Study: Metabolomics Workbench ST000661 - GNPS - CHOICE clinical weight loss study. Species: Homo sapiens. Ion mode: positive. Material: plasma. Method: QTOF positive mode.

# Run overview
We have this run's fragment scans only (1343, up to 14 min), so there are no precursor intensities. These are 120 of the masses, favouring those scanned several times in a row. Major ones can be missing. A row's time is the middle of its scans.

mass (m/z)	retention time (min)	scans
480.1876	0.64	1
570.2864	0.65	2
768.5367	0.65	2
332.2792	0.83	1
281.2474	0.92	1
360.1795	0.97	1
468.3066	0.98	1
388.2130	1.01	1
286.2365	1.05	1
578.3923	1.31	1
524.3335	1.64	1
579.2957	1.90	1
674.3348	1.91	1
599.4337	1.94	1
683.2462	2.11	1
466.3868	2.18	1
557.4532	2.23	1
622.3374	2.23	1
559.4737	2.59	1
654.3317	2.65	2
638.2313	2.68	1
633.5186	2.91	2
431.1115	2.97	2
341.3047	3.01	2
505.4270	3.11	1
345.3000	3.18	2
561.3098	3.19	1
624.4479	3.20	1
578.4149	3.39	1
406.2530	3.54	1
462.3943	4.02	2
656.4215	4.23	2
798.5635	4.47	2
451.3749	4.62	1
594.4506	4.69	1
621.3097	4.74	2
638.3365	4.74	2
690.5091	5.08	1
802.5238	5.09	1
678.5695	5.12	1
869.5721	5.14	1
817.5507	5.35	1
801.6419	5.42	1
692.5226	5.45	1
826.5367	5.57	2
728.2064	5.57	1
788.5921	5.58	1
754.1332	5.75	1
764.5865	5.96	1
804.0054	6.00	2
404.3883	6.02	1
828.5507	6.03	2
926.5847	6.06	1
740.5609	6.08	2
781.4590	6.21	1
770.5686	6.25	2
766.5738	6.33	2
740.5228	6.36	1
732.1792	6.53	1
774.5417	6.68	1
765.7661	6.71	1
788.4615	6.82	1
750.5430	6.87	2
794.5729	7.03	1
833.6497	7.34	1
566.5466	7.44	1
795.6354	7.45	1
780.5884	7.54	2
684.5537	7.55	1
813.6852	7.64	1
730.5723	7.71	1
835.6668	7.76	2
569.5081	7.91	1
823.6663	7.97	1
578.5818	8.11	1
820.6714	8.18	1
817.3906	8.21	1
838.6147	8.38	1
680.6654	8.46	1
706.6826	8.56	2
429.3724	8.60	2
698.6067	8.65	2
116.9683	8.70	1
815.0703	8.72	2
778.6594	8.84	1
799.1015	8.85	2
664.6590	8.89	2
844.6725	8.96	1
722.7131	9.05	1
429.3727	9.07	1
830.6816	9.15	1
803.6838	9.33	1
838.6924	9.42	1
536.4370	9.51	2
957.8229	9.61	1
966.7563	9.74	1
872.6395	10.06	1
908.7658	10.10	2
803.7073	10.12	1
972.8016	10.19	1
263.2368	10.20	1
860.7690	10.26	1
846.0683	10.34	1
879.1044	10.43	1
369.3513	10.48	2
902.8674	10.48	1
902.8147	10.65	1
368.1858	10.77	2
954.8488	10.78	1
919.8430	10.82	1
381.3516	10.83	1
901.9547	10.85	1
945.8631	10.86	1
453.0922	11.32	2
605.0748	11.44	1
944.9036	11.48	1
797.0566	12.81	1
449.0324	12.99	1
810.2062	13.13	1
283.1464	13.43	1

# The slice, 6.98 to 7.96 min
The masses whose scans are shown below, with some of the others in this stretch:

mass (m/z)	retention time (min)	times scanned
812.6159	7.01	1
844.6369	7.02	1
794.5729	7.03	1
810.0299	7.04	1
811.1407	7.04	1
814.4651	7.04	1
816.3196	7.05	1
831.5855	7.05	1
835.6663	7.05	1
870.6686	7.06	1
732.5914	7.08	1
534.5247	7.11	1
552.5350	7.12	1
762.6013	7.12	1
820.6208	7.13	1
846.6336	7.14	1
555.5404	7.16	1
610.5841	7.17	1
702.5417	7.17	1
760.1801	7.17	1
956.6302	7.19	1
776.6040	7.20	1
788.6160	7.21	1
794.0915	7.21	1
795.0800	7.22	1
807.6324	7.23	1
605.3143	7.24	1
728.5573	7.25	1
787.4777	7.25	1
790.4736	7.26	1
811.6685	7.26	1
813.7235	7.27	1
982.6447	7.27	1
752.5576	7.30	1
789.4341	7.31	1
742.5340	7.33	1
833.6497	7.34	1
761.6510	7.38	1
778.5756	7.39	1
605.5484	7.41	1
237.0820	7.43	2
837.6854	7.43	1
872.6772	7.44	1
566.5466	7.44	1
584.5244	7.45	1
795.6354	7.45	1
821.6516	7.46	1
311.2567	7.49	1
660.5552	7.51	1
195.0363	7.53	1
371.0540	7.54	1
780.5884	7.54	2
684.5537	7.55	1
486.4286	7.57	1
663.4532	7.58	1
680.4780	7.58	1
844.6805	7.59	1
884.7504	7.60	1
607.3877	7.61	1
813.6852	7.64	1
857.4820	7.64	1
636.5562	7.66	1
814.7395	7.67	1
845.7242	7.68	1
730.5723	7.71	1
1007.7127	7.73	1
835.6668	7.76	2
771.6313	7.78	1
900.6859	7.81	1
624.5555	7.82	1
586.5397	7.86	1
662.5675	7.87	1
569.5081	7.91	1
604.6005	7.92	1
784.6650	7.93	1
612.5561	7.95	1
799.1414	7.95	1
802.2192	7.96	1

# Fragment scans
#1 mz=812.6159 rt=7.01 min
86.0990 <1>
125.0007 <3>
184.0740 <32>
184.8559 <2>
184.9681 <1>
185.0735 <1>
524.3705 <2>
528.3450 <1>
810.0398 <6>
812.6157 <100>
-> PC 38:3, C46H86NO8P, [M+H]+; phosphatidylcholine by its class-specific fragments.
Assigned peaks:
- 125.0007: C2H6O4P+
- 184.0740: C5H15NO4P+
- 524.3705: C26H55NO7P+
- 812.6157: C46H87NO8P+ precursor

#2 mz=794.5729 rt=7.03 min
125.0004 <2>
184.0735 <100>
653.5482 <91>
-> Ion formula probably C45H81NO8P+. Likely class: Glycerophospholipids.
Assigned peaks:
- 184.0735: C5H15NO4P+

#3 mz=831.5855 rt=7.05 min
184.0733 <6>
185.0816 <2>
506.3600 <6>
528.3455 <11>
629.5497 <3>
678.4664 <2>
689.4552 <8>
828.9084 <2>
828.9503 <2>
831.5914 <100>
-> Ion formula probably C44H84N2O10P+. This ion alone may not settle the call.
Assigned peaks:
- 184.0733: C5H15NO4P+
- 185.0816: C9H13O4+
- 506.3600: C26H53NO6P+
- 528.3455: C28H51NO6P+
- 831.5914: C44H84N2O10P+ precursor

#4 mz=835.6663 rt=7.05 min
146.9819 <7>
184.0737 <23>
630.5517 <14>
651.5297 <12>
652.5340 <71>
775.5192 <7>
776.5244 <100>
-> Ion formula probably C49H92N2O6P+.

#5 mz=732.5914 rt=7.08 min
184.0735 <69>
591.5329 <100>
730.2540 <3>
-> Lipid: PC O-33:1 (C41H82NO7P, [M+H]+). Only the total of carbons and double bonds is known.
Assigned peaks:
- 184.0735: C5H15NO4P+
- 591.5329: C38H71O4+

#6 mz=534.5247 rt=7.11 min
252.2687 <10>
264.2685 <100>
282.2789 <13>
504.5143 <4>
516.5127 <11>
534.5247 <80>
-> The ion is C35H68NO2+. Likely class: Sphingolipids.
Assigned peaks:
- 252.2687: C17H34N+
- 264.2685: C18H34N+
- 282.2789: C18H36NO+
- 516.5127: C35H66NO+ loss of H2O
- 534.5247: C35H68NO2+ precursor

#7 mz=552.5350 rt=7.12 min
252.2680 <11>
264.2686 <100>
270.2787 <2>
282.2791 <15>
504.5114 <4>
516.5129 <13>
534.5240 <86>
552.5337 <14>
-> The fragments point to ceramide: Cer 18:1;O2/17:0, C35H69NO3, [M+H]+.
Assigned peaks:
- 252.2680: C17H34N+
- 264.2686: C18H34N+
- 282.2791: C18H36NO+
- 516.5129: C35H66NO+ loss of 2 H2O
- 534.5240: C35H68NO2+ loss of H2O
- 552.5337: C35H70NO3+ precursor

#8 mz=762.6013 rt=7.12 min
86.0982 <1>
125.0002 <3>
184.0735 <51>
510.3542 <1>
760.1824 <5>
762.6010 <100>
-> Fragments are those of a phosphatidylcholine. Mass fits PC 34:0, C42H84NO8P, as [M+H]+. Only the total of carbons and double bonds is known.
Assigned peaks:
- 125.0002: C2H6O4P+
- 184.0735: C5H15NO4P+
- 762.6010: C42H85NO8P+ precursor

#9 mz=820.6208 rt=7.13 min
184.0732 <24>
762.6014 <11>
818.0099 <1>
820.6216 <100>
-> C48H87NO7P+; most likely C48H86NO7P as [M+H]+. No structure assigned. Likely class: Glycerophospholipids.
Assigned peaks:
- 184.0732: C5H15NO4P+
- 820.6216: C48H87NO7P+ precursor

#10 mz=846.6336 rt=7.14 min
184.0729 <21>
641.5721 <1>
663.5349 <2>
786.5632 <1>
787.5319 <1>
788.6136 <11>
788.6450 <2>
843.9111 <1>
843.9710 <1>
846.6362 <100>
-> [M+H]+ of PC O-42:7, C50H88NO7P (rule-based lipid annotation).
Assigned peaks:
- 184.0729: C5H15NO4P+
- 846.6362: C50H89NO7P+ precursor

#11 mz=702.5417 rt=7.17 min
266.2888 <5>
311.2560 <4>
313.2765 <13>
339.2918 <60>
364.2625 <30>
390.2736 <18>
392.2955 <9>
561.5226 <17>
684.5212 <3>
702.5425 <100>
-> C39H77NO7P+; most likely C39H76NO7P as [M+H]+. No structure assigned. Likely class: Glycerophospholipids.
Assigned peaks:
- 313.2765: C22H35N+•
- 339.2918: C24H37N+•
- 561.5226: C37H69O3+
- 702.5425: C39H77NO7P+ precursor

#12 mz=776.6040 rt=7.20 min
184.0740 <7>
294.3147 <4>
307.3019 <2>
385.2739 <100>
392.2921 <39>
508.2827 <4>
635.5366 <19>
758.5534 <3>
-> Tentatively the lipid HexCer 38:2;O2 (C44H83NO8, [M+Na]+). This ion alone may not settle the call.
Assigned peaks:
- 294.3147: C20H40N+

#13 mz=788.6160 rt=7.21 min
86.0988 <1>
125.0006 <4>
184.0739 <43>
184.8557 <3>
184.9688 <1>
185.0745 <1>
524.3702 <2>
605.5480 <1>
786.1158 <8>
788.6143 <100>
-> [M+H]+ of PC 36:1, C44H86NO8P (rule-based lipid annotation).
Assigned peaks:
- 125.0006: C2H6O4P+
- 184.0739: C5H15NO4P+
- 524.3702: C26H55NO7P+
- 788.6143: C44H87NO8P+ precursor

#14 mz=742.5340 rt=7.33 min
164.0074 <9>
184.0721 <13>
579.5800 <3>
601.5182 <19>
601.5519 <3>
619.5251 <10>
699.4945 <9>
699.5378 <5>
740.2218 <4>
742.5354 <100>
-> Ion formula probably C39H78NNaO8P+. Likely class: Glycerophospholipids.
Assigned peaks:
- 601.5182: C37H70NaO4+
- 601.5519: C38H74NaO3+
- 619.5251: C37H72NaO5+
- 699.4945: C37H73NaO8P+ loss of C2H5N
- 742.5354: C39H78NNaO8P+ precursor

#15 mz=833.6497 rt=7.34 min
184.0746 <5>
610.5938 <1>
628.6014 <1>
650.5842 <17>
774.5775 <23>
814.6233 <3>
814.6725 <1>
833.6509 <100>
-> C47H91N2NaO6P+; most likely C47H91N2O6P as [M+Na]+. No structure assigned. Likely class: Sphingolipids.
Assigned peaks:
- 184.0746: C5H15NO4P+
- 774.5775: C44H82NNaO6P+ loss of C3H9N
- 833.6509: C47H91N2NaO6P+ precursor

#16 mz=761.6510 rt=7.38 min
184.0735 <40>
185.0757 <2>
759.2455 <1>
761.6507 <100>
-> C43H90N2O6P+; most likely C43H89N2O6P as [M+H]+. No structure assigned.
Assigned peaks:
- 184.0735: C5H15NO4P+
- 761.6507: C43H90N2O6P+ precursor

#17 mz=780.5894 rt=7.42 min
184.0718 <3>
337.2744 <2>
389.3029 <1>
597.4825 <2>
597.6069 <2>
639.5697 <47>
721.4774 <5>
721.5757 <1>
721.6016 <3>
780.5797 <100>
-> Mass differences fit C2H8NO4P to 639.5697. No confident formula. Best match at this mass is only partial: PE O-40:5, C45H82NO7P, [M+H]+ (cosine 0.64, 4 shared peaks).

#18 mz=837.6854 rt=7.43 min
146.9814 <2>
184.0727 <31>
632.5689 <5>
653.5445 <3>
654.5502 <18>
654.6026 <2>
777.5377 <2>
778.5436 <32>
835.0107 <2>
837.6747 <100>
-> Ion formula probably C49H94N2O6P+.
Assigned peaks:
- 184.0727: C5H15NO4P+

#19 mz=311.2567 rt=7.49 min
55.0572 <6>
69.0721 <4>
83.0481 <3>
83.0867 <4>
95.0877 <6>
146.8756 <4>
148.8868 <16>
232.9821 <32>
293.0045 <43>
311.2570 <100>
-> Ion formula probably C19H35O3+. The call may need more than this one scan.

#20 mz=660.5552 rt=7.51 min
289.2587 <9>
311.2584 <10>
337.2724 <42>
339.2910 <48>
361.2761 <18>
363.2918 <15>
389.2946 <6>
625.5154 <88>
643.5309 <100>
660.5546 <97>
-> diacylglycerol; DG 38:5; C41H70O5; [M+NH4]+. Only the total of carbons and double bonds is known.
Assigned peaks:
- 311.2584: C19H35O3+
- 337.2724: C21H37O3+
- 339.2910: C21H39O3+
- 643.5309: C41H71O5+ loss of NH3
- 660.5546: C41H74NO5+ precursor

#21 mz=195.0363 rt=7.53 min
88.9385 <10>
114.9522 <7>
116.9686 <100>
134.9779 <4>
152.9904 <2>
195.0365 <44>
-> Likely inorganic or metal-containing ion.

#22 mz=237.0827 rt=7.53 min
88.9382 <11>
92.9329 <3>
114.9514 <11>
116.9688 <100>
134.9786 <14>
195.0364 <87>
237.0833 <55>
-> Likely inorganic or metal-containing ion.

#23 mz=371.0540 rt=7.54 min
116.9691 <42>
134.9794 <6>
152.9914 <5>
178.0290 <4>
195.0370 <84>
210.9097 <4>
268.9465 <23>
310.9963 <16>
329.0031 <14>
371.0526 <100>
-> Likely metal adduct ion.

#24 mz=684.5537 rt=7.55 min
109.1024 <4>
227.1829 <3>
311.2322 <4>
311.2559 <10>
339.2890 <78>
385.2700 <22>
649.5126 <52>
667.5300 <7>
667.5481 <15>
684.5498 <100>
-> Formula candidates: C38H74N3O7+, score 0.16. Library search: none.

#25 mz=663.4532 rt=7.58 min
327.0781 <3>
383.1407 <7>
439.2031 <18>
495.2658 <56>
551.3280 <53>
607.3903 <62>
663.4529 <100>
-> Level 2: Tris(2,4-di-tert-butylphenyl)phosphate | C42H63O4P | [M+H]+ | CC(C)(C)c1ccc(OP(=O)(Oc2ccc(C(C)(C)C)cc2C(C)(C)C)Oc2ccc(C(C)(C)C)cc2C(C)(C)C)c(C(C)(C)C)c1. Belongs to Organic acids and derivatives / Organic phosphoric acids and derivatives.
Assigned peaks:
- 383.1407: C22H24O4P+
- 439.2031: C26H32O4P+
- 495.2658: C30H40O4P+
- 551.3280: C34H48O4P+
- 607.3903: C38H56O4P+ loss of C4H8
- 663.4529: C42H64O4P+ precursor

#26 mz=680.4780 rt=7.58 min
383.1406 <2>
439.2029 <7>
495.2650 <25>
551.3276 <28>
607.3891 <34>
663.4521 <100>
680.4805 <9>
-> Elutes with scan 25, and together they fit one molecule, C42H63O4P, as [M+H]+ there and [M+NH4]+ here. Likely Tris(2,4-di-tert-butylphenyl)phosphate, CC(C)(C)c1ccc(OP(=O)(Oc2ccc(C(C)(C)C)cc2C(C)(C)C)Oc2ccc(C(C)(C)C)cc2C(C)(C)C)c(C(C)(C)C)c1 (C42H63O4P, [M+NH4]+). Likely class: Organic phosphoric acids and derivatives.
Ranked candidates for C42H63O4P [M+NH4]+:
- Tris(2,4-di-tert-butylphenyl)phosphate, CC(C)(C)c1ccc(OP(=O)(Oc2ccc(C(C)(C)C)cc2C(C)(C)C)Oc2ccc(C(C)(C)C)cc2C(C)(C)C)c(C(C)(C)C)c1 (0.73)
- tris(3,5-ditert-butylphenyl) phosphate, CC(C)(C)c1cc(OP(=O)(Oc2cc(C(C)(C)C)cc(C(C)(C)C)c2)Oc2cc(C(C)(C)C)cc(C(C)(C)C)c2)cc(C(C)(C)C)c1 (0.04)
- not listed (0.23)
Assigned peaks:
- 439.2029: C26H32O4P+
- 495.2650: C30H40O4P+
- 551.3276: C34H48O4P+
- 607.3891: C38H56O4P+ loss of C4H11N
- 663.4521: C42H64O4P+ loss of NH3
- 680.4805: C42H67NO4P+ precursor

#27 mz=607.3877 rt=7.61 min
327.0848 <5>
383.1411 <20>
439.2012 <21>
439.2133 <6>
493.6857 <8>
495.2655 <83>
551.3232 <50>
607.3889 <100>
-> C38H56O4P+; most likely C38H55O4P as [M+H]+. No structure assigned.
Ranked candidates for C38H55O4P [M+H]+:
- CC(C)(C)c1ccc(OP(=O)(Oc2ccc(C(C)(C)C)cc2C(C)(C)C)Oc2ccc(C(C)(C)C)cc2C(C)(C)C)cc1 (in silico) (0.16)
- (2-tert-butylphenyl) bis(2,4-ditert-butylphenyl) phosphate, CC(C)(C)c1ccc(OP(=O)(Oc2ccccc2C(C)(C)C)Oc2ccc(C(C)(C)C)cc2C(C)(C)C)c(C(C)(C)C)c1 (0.04)
- not listed (0.80)
Assigned peaks:
- 383.1411: C22H24O4P+
- 439.2012: C26H32O4P+
- 495.2655: C30H40O4P+
- 607.3889: C38H56O4P+ precursor

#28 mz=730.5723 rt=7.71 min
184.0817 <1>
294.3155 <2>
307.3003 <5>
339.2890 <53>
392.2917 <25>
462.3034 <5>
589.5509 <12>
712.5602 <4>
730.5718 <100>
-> Tentatively the lipid PE O-36:2 (C41H80NO7P, [M+H]+).
Assigned peaks:
- 294.3155: C20H40N+
- 307.3003: C21H39O+
- 339.2890: C21H39O3+
- 392.2917: C20H43NO4P+
- 730.5718: C41H81NO7P+ precursor

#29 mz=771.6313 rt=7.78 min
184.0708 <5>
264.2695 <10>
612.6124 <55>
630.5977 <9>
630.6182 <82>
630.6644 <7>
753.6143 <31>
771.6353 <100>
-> Ion formula probably C44H88N2O6P+. This scan alone may not settle the call.
Assigned peaks:
- 264.2695: C18H34N+
- 630.5977: C38H81NO3P+
- 630.6182: C42H80NO2+
- 771.6353: C44H88N2O6P+ precursor

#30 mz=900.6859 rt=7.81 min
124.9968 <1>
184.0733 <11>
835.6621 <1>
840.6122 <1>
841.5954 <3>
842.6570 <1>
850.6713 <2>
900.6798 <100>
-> Ion formula probably C54H95NO7P+.
Assigned peaks:
- 184.0733: C5H15NO4P+
- 850.6713: C50H93NO7P+ loss of C4H2
- 900.6798: C54H95NO7P+ precursor

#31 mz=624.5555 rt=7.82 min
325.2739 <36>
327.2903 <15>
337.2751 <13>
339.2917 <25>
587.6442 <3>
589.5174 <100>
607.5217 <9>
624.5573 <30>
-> The ion is C38H74NO5+. Likely class: Glycerolipids.
Assigned peaks:
- 325.2739: C20H37O3+
- 327.2903: C20H39O3+
- 337.2751: C21H37O3+
- 589.5174: C38H69O4+ loss of H2O + NH3
- 624.5573: C38H74NO5+ precursor

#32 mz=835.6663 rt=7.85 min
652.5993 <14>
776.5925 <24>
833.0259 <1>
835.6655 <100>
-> Likely the lipid SM 42:2;O2 (C47H93N2O6P, [M+Na]+).
Assigned peaks:
- 652.5993: C42H79NNaO2+
- 776.5925: C44H84NNaO6P+ loss of C3H9N
- 835.6655: C47H93N2NaO6P+ precursor

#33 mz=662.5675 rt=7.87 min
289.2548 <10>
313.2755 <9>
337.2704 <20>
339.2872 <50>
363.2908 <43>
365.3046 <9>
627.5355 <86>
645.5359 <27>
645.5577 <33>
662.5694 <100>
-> The ion is C41H76NO5+. Likely class: Glycerolipids.
Assigned peaks:
- 313.2755: C19H37O3+
- 363.2908: C23H39O3+
- 365.3046: C23H41O3+
- 627.5355: C41H71O4+ loss of H2O + NH3
- 662.5694: C41H76NO5+ precursor

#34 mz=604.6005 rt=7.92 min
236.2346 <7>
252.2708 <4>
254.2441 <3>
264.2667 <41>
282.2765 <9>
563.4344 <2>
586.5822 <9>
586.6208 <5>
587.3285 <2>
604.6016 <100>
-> Ion formula probably C40H78NO2+. This scan alone may not settle the call.

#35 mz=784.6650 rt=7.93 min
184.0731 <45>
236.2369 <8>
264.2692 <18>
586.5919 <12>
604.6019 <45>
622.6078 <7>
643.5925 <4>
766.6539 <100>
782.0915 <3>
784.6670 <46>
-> Mass differences fit H2O to 766.6539, C6H12O6 to 604.6019. No confident formula. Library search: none.

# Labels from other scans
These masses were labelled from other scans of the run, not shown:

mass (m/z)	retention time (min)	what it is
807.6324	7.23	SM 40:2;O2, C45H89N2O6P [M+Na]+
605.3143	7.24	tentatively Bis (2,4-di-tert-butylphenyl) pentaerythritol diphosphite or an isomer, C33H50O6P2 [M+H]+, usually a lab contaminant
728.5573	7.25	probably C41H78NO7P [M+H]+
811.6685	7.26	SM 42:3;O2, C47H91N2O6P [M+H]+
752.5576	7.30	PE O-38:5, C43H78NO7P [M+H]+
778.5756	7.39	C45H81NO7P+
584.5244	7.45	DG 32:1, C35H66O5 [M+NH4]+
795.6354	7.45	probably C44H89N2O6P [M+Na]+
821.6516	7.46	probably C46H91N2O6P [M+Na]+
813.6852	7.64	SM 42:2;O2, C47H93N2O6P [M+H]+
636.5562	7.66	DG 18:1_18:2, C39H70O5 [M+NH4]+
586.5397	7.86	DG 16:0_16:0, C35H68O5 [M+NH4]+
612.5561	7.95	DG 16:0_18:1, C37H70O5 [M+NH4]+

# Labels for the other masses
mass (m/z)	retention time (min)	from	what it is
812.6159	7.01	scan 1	PC 38:3, C46H86NO8P [M+H]+
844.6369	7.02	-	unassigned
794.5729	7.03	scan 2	tentatively C45H81NO8P+
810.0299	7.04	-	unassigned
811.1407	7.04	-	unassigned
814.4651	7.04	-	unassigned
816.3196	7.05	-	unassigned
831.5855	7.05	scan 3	tentatively C44H84N2O10P+
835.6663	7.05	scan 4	tentatively C49H92N2O6P+
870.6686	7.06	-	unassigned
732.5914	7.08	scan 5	PC O-33:1, C41H82NO7P [M+H]+
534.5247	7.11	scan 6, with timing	probably [M+H-H2O]+ of the molecule that gives 552.5350 (Cer 18:1;O2/17:0)
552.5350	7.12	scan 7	Cer 18:1;O2/17:0, C35H69NO3 [M+H]+
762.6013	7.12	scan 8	PC 34:0, C42H84NO8P [M+H]+
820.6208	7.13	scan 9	probably C48H86NO7P [M+H]+
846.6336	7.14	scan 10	PC O-42:7, C50H88NO7P [M+H]+
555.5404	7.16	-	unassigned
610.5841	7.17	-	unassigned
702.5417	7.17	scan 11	probably C39H76NO7P [M+H]+
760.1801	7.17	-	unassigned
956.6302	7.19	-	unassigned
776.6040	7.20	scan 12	tentatively HexCer 38:2;O2, C44H83NO8 [M+Na]+
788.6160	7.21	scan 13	PC 36:1, C44H86NO8P [M+H]+
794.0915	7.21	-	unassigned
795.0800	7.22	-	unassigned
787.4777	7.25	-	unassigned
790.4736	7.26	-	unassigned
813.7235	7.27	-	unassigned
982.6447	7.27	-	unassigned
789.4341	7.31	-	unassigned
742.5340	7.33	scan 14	tentatively C39H78NNaO8P+
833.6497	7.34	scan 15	probably C47H91N2O6P [M+Na]+
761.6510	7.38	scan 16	probably C43H89N2O6P [M+H]+
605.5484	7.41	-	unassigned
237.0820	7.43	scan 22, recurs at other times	probably an inorganic or metal-containing ion (perhaps background, or a peak's tail)
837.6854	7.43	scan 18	tentatively C49H94N2O6P+
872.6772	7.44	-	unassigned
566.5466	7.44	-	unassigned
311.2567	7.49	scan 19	tentatively C19H35O3+
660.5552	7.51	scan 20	DG 38:5, C41H70O5 [M+NH4]+
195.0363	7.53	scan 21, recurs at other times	probably an inorganic or metal-containing ion (perhaps background, or a peak's tail)
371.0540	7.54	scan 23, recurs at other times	probably a metal adduct ion (perhaps background, or a peak's tail)
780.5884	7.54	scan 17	unassigned
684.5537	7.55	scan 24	unassigned
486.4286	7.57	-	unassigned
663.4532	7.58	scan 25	putatively Tris(2,4-di-tert-butylphenyl)phosphate, C42H63O4P [M+H]+, usually a lab contaminant
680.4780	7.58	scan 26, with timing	probably [M+NH4]+ of the molecule that gives 663.4532 (putatively Tris(2,4-di-tert-butylphenyl)phosphate), usually a lab contaminant
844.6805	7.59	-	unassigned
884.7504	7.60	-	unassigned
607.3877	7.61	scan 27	probably C38H55O4P [M+H]+
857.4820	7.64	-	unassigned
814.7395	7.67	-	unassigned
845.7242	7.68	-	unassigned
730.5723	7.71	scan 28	tentatively PE O-36:2, C41H80NO7P [M+H]+
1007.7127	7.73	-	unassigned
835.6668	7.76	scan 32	likely SM 42:2;O2, C47H93N2O6P [M+Na]+
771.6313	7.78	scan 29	tentatively C44H88N2O6P+
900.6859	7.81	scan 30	tentatively C54H95NO7P+
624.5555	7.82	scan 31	C38H74NO5+
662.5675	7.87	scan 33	C41H76NO5+
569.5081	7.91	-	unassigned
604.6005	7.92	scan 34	tentatively C40H78NO2+
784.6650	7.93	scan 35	unassigned
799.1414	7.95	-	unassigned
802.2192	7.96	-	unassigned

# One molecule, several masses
- At 7.12 min, 2 masses probably come from one molecule, Cer 18:1;O2/17:0 (C35H69NO3): 552.5350 [M+H]+ and 534.5247 [M+H-H2O]+.
- At 7.58 min, 2 masses probably come from one molecule, putatively Tris(2,4-di-tert-butylphenyl)phosphate (C42H63O4P), usually a lab contaminant: 663.4532 [M+H]+ and 680.4780 [M+NH4]+.